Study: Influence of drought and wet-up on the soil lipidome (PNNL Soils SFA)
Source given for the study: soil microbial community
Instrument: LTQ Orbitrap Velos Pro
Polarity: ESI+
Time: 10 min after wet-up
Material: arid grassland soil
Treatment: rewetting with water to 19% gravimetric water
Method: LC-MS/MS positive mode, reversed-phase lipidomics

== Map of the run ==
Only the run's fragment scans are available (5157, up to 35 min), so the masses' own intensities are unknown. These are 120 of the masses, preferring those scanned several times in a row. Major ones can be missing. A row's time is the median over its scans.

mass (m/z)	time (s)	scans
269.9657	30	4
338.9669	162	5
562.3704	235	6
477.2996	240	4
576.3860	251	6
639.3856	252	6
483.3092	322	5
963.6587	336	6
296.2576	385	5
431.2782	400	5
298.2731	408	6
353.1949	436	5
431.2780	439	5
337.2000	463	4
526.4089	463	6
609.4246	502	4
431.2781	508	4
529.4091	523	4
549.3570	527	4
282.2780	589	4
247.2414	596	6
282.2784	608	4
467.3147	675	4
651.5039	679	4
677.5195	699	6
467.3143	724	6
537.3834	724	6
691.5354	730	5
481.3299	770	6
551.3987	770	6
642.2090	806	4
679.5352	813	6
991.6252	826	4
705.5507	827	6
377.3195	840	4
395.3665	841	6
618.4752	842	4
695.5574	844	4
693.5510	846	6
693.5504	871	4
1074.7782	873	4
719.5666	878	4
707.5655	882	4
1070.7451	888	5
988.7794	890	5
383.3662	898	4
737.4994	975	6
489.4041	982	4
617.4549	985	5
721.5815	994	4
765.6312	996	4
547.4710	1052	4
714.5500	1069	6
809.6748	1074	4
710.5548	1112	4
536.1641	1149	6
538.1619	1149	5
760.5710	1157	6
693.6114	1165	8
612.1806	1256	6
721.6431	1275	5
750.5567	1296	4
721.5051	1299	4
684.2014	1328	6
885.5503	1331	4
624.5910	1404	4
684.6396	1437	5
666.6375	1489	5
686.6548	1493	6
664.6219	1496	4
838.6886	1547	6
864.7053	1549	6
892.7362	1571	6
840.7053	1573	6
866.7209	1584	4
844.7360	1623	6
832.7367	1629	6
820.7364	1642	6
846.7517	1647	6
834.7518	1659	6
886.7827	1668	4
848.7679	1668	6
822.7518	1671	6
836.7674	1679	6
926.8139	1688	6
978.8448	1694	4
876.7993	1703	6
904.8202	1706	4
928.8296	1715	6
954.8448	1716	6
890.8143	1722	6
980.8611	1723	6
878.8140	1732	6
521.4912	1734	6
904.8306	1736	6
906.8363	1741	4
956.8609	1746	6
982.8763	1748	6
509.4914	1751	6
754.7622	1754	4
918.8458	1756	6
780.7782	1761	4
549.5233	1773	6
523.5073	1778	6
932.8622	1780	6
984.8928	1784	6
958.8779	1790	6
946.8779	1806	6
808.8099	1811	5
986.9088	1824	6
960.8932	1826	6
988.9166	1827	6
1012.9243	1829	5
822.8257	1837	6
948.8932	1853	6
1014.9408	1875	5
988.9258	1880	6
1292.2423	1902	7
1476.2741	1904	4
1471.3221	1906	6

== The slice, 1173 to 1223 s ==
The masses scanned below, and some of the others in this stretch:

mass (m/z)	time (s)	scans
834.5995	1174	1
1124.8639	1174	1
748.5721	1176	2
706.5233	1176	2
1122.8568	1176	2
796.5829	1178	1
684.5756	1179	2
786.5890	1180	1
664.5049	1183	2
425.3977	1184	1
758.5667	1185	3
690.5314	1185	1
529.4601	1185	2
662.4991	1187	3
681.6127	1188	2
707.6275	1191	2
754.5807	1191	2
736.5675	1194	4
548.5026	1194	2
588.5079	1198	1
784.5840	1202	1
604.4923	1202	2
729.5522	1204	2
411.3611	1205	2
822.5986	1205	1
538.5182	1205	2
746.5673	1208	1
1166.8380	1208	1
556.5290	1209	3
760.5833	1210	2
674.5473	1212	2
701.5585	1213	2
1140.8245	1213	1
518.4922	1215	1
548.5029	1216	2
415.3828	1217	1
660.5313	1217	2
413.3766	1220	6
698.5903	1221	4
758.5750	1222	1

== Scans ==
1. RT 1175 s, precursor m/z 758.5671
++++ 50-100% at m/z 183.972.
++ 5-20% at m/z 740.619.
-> Tentative composition C42H81NO8P+. This scan alone may not settle the call. Much of the strong signal is not assigned to this ion.

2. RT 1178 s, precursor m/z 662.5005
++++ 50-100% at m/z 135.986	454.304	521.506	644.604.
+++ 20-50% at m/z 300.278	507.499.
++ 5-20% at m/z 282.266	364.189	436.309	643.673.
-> Likely inorganic or metal-containing ion. This scan alone may not settle the call.

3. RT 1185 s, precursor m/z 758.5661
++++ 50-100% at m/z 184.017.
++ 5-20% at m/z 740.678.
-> Composition C42H81NO8P+; not identified further. This scan alone may not settle the call.

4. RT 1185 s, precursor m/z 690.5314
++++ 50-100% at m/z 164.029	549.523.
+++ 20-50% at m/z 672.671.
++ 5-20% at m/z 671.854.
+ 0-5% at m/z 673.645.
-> Likely inorganic or metal-containing ion.

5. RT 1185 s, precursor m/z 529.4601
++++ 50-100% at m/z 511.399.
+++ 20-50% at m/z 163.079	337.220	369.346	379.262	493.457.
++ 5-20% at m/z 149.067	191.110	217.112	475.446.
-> Composition C35H61O3+; not identified further. This scan alone may not settle the call. Much of the strong signal is not assigned to this ion.

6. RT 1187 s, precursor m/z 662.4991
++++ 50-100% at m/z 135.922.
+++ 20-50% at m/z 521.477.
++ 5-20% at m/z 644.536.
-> Likely inorganic or metal-containing ion. This scan alone may not settle the call.

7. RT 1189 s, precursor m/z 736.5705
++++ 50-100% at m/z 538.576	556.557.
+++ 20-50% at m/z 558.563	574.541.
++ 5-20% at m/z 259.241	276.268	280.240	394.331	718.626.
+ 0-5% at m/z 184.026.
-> Likely formula C43H77NO8 ([M+H]+, ion C43H78NO8+). Class: Sphingolipids. This scan alone may not settle the call.
Fragment ions: 259.241 C19H31+; 276.268 C19H34N+; 394.331 C24H44NO3+; 556.557 C39H72O+•; 574.541 C34H72NO5+

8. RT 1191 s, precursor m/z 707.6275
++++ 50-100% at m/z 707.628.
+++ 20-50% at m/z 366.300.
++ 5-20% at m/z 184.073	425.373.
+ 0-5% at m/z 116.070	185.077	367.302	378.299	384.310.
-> Formula candidates: C43H83N2O5+ 0.69. Assuming C43H83N2O5+: assigned ions: 425.373 C25H49N2O3+, 384.310 C22H42NO4+, 366.300 C22H40NO3+, 116.070 C5H10NO2+.

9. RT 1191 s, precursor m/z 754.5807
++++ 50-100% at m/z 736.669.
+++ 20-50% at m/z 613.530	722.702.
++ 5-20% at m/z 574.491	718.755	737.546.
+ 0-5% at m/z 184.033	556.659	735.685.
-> Tentative composition C43H80NO9+. Another ion of the same compound would help confirm this. Much of the strong signal is not assigned to this ion.

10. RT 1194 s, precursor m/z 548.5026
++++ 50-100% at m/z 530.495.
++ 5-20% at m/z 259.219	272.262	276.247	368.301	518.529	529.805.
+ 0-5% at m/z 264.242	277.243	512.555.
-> Composition C35H66NO3+; not identified further. This scan alone may not settle the call.

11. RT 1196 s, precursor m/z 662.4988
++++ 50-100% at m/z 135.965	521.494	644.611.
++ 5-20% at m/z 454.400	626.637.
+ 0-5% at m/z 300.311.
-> Likely inorganic or metal-containing ion. This scan alone may not settle the call.

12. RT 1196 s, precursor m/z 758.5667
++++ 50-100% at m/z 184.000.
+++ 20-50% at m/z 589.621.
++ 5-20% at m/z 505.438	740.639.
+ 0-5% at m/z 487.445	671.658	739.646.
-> Tentatively the lipid PC 34:2 (C42H80NO8P, [M+H]+).
Fragment ions: 184.000 C3H7NO6P+; 505.438 C29H62O4P+

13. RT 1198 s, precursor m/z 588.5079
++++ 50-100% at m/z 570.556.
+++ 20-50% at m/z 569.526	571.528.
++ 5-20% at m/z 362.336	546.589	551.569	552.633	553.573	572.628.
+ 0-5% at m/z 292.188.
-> Likely inorganic or metal-containing ion.

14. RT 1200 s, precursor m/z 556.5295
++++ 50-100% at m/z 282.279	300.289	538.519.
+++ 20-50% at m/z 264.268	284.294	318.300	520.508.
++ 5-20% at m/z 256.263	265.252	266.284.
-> Probably Cer 34:0;O3, C34H69NO4, as [M+H]+.
Fragment ions: 256.263 C16H34NO+; 264.268 C18H34N+; 265.252 C18H33O+; 266.284 C18H36N+; 282.279 C18H36NO+; 284.294 C18H38NO+; 300.289 C18H38NO2+; 318.300 C18H40NO3+; 520.508 C34H66NO2+; 538.519 C34H68NO3+

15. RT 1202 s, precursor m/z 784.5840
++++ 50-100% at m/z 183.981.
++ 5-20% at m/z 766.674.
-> Tentative composition C44H83NO8P+.

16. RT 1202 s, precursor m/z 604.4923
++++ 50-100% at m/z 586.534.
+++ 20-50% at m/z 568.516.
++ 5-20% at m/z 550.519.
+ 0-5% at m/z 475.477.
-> Composition C37H66NO5+; not identified further. This scan alone may not settle the call. Much of the strong signal is not assigned to this ion.

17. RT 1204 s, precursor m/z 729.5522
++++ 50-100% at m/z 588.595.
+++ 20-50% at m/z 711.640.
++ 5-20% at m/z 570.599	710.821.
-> Tentatively the lipid PE-Cer 38:3;O3 (C40H77N2O7P, [M+H]+). This scan alone may not settle the call.

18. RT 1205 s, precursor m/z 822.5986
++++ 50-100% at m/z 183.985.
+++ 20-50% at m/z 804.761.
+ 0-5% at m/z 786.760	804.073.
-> Tentative composition C47H85NO8P+. This scan alone may not settle the call. Much of the strong signal is not assigned to this ion.

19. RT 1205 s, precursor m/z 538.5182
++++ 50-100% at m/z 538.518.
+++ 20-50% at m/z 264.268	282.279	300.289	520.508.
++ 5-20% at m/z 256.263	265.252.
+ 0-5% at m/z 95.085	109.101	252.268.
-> Appears at about the same time as scan 14, and together they fit one molecule, C34H69NO4, as [M+H]+ there and [M+H-H2O]+ here. Going by this scan only: The fragments point to ceramide: Cer 18:1;O2/16:0, C34H67NO3, [M+H]+.
Fragment ions: 95.085 C7H11+; 109.101 C8H13+; 252.268 C17H34N+; 256.263 C16H34NO+; 264.268 C18H34N+; 265.252 C18H33O+; 282.279 C18H36NO+; 300.289 C18H38NO2+; 520.508 C34H66NO2+; 538.518 C34H68NO3+ precursor

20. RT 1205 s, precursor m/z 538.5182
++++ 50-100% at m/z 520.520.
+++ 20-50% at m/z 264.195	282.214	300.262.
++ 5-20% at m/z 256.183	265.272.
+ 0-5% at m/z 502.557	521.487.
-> Comes out with scan 14, and the two masses fit one molecule, C34H69NO4, as [M+H]+ there and [M+H-H2O]+ here. So this ion is probably C34H68NO3+.

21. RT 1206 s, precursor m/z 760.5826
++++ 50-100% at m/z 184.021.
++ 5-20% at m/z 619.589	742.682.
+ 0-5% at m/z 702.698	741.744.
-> Tentative composition C42H83NO8P+.

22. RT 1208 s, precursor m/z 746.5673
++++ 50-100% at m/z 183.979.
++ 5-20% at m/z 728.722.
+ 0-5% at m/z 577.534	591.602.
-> Tentative composition C41H81NO8P+.

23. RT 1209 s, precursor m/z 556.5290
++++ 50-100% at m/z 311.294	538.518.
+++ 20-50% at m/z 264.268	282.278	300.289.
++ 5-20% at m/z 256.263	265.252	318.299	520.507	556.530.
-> Likely formula C34H69NO4 ([M+H]+, ion C34H70NO4+). Class: Sphingolipids.
Fragment ions: 256.263 C16H34NO+; 264.268 C18H34N+; 265.252 C18H33O+; 282.278 C18H36NO+; 300.289 C18H38NO2+; 311.294 C20H39O2+; 318.299 C18H40NO3+; 520.507 C34H66NO2+; 538.518 C34H68NO3+; 556.530 C34H70NO4+ precursor

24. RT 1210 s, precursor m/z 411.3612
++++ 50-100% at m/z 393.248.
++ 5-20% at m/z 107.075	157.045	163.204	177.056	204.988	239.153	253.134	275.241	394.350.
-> Tentative composition C29H47O+. This scan alone may not settle the call.

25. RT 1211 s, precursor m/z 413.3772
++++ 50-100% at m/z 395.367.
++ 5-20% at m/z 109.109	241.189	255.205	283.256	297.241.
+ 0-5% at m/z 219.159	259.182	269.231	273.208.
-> Tentative composition C29H49O+.
Fragment ions: 395.367 C29H47+
Structure candidates for C29H48O [M+H]+, most likely first: 4,4-dimethyl-8,14-cholestadien-3beta-ol, CC(C)CCCC(C)C1CC=C2C3=C(CCC21C)C1(C)CCC(O)C(C)(C)C1CC3 (21%); 4alpha-Methylfecosterol, C=C(CCC(C)C1CCC2C3=C(CCC21C)C1(C)CCC(O)C(C)C1CC3)C(C)C (8%); not listed (71%)

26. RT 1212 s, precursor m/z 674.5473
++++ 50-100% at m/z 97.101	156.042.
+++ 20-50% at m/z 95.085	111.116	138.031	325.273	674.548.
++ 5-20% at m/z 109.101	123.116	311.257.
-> Likely formula C38H76NO6P ([M+H]+, ion C38H77NO6P+).
Fragment ions: 95.085 C7H11+; 97.101 C7H13+; 109.101 C8H13+; 111.116 C8H15+; 123.116 C9H15+; 138.031 C3H9NO3P+; 156.042 C3H11NO4P+; 311.257 C19H35O3+; 325.273 C20H37O3+; 674.548 C38H77NO6P+ precursor

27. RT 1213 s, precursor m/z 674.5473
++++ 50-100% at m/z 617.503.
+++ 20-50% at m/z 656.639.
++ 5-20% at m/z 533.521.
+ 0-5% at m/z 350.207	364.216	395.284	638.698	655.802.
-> Likely inorganic or metal-containing ion.

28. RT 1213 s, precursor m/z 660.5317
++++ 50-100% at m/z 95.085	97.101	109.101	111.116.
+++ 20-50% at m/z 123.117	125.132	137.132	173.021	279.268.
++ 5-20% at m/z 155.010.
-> Tentative composition C37H75NO6P+. Class: Glycerophospholipids.
Fragment ions: 95.085 C7H11+; 97.101 C7H13+; 109.101 C8H13+; 111.116 C8H15+; 123.117 C9H15+; 125.132 C9H17+; 137.132 C10H17+; 155.010 C3H8O5P+; 173.021 C3H10O6P+; 279.268 C19H35O+

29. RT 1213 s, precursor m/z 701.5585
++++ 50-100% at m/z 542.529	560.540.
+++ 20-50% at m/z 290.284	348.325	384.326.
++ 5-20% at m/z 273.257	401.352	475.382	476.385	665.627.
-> Tentatively the lipid PE-Cer 37:2;O2 (C39H77N2O6P, [M+H]+).
Fragment ions: 273.257 C20H33+; 290.284 C20H36N+; 348.325 C23H42NO+; 384.326 C26H42NO+; 476.385 C26H55NO4P+; 542.529 C37H68NO+; 560.540 C37H70NO2+

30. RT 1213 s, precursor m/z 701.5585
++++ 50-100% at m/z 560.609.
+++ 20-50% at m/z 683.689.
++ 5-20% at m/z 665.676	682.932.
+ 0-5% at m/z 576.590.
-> Composition C39H78N2O6P+; not identified further. This scan alone may not settle the call. Much of the strong signal is not assigned to this ion.

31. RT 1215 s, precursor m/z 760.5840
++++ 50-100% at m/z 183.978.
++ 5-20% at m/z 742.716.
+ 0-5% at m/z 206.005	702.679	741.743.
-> Tentatively the lipid PC 34:1 (C42H82NO8P, [M+H]+). This scan alone may not settle the call.
Fragment ions: 206.005 C2H9NO8P+

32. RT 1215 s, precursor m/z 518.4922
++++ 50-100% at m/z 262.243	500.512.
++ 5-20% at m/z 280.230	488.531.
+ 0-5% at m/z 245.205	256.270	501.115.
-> Tentative composition C34H64NO2+. This scan alone may not settle the call. Much of the strong signal is not assigned to this ion.

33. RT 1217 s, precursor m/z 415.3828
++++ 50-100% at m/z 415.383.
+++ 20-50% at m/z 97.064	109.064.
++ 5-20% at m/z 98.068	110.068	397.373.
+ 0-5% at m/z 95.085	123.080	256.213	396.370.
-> Neutral losses: H2O to 397.373. Fragments with one fitting formula: 95.085 C7H11+.

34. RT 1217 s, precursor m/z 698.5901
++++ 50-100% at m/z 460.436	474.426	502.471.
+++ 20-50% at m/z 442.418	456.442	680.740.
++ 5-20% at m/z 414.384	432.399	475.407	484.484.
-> Likely formula C41H79NO7 ([M+H]+, ion C41H80NO7+). Class: Glycerolipids. This scan alone may not settle the call.
Fragment ions: 460.436 C27H58NO4+; 502.471 C34H62O2+•

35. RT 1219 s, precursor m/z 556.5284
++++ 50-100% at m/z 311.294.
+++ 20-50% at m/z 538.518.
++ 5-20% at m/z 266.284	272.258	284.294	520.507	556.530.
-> Likely formula C34H69NO4 ([M+H]+, ion C34H70NO4+). Class: Sphingolipids.
Fragment ions: 266.284 C18H36N+; 272.258 C16H34NO2+; 284.294 C18H38NO+; 311.294 C20H39O2+; 520.507 C34H66NO2+; 538.518 C34H68NO3+; 556.530 C34H70NO4+ precursor

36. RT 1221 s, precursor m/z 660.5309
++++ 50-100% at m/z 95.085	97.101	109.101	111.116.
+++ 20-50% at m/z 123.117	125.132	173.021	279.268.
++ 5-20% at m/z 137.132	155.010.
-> Tentatively the lipid PE O-32:2 (C37H74NO6P, [M+H]+).
Fragment ions: 95.085 C7H11+; 97.101 C7H13+; 109.101 C8H13+; 111.116 C8H15+; 123.117 C9H15+; 125.132 C9H17+; 137.132 C10H17+; 155.010 C3H8O5P+; 173.021 C3H10O6P+; 279.268 C19H35O+

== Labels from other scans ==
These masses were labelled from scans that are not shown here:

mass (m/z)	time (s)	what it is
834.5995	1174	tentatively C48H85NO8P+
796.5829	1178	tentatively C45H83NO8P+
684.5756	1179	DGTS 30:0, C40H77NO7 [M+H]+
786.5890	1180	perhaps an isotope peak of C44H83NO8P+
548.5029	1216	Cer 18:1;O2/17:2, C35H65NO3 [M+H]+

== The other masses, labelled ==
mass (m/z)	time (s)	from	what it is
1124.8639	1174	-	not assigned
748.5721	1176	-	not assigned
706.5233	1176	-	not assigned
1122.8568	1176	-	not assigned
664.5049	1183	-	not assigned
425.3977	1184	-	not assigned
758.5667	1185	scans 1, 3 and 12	tentatively PC 34:2, C42H80NO8P [M+H]+
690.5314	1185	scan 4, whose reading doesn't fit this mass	not assigned
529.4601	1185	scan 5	probably C35H61O3+ (the spectrum may be mixed)
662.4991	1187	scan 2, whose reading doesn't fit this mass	not assigned
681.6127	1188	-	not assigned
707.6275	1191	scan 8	not assigned
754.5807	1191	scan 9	tentatively C43H80NO9+ (the spectrum may be mixed)
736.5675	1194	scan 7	probably C43H77NO8 [M+H]+
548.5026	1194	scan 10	probably C35H66NO3+
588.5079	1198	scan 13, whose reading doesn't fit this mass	not assigned
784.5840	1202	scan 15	tentatively C44H83NO8P+
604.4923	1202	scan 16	probably C37H66NO5+ (the spectrum may be mixed)
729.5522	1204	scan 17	tentatively PE-Cer 38:3;O3, C40H77N2O7P [M+H]+
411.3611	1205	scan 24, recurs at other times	tentatively C29H47O+ (perhaps background, or a peak's tail)
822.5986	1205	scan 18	tentatively C47H85NO8P+ (the spectrum may be mixed)
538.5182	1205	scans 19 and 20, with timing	Cer 18:1;O2/16:0, C34H67NO3 [M+H]+, though it may just be [M+H-H2O]+ of the molecule that gives 556.5290 (likely Cer 34:0;O3)
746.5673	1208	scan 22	tentatively C41H81NO8P+
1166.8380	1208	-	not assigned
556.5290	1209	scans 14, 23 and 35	likely Cer 34:0;O3, C34H69NO4 [M+H]+
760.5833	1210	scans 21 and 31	tentatively PC 34:1, C42H82NO8P [M+H]+
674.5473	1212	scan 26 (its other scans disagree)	probably C38H76NO6P [M+H]+
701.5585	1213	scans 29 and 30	tentatively PE-Cer 37:2;O2, C39H77N2O6P [M+H]+
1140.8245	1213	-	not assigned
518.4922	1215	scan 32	tentatively C34H64NO2+ (the spectrum may be mixed)
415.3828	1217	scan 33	not assigned
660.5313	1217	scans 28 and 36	tentatively PE O-32:2, C37H74NO6P [M+H]+
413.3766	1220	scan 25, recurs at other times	tentatively C29H49O+ (perhaps background, or a peak's tail)
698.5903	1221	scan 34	probably C41H79NO7 [M+H]+
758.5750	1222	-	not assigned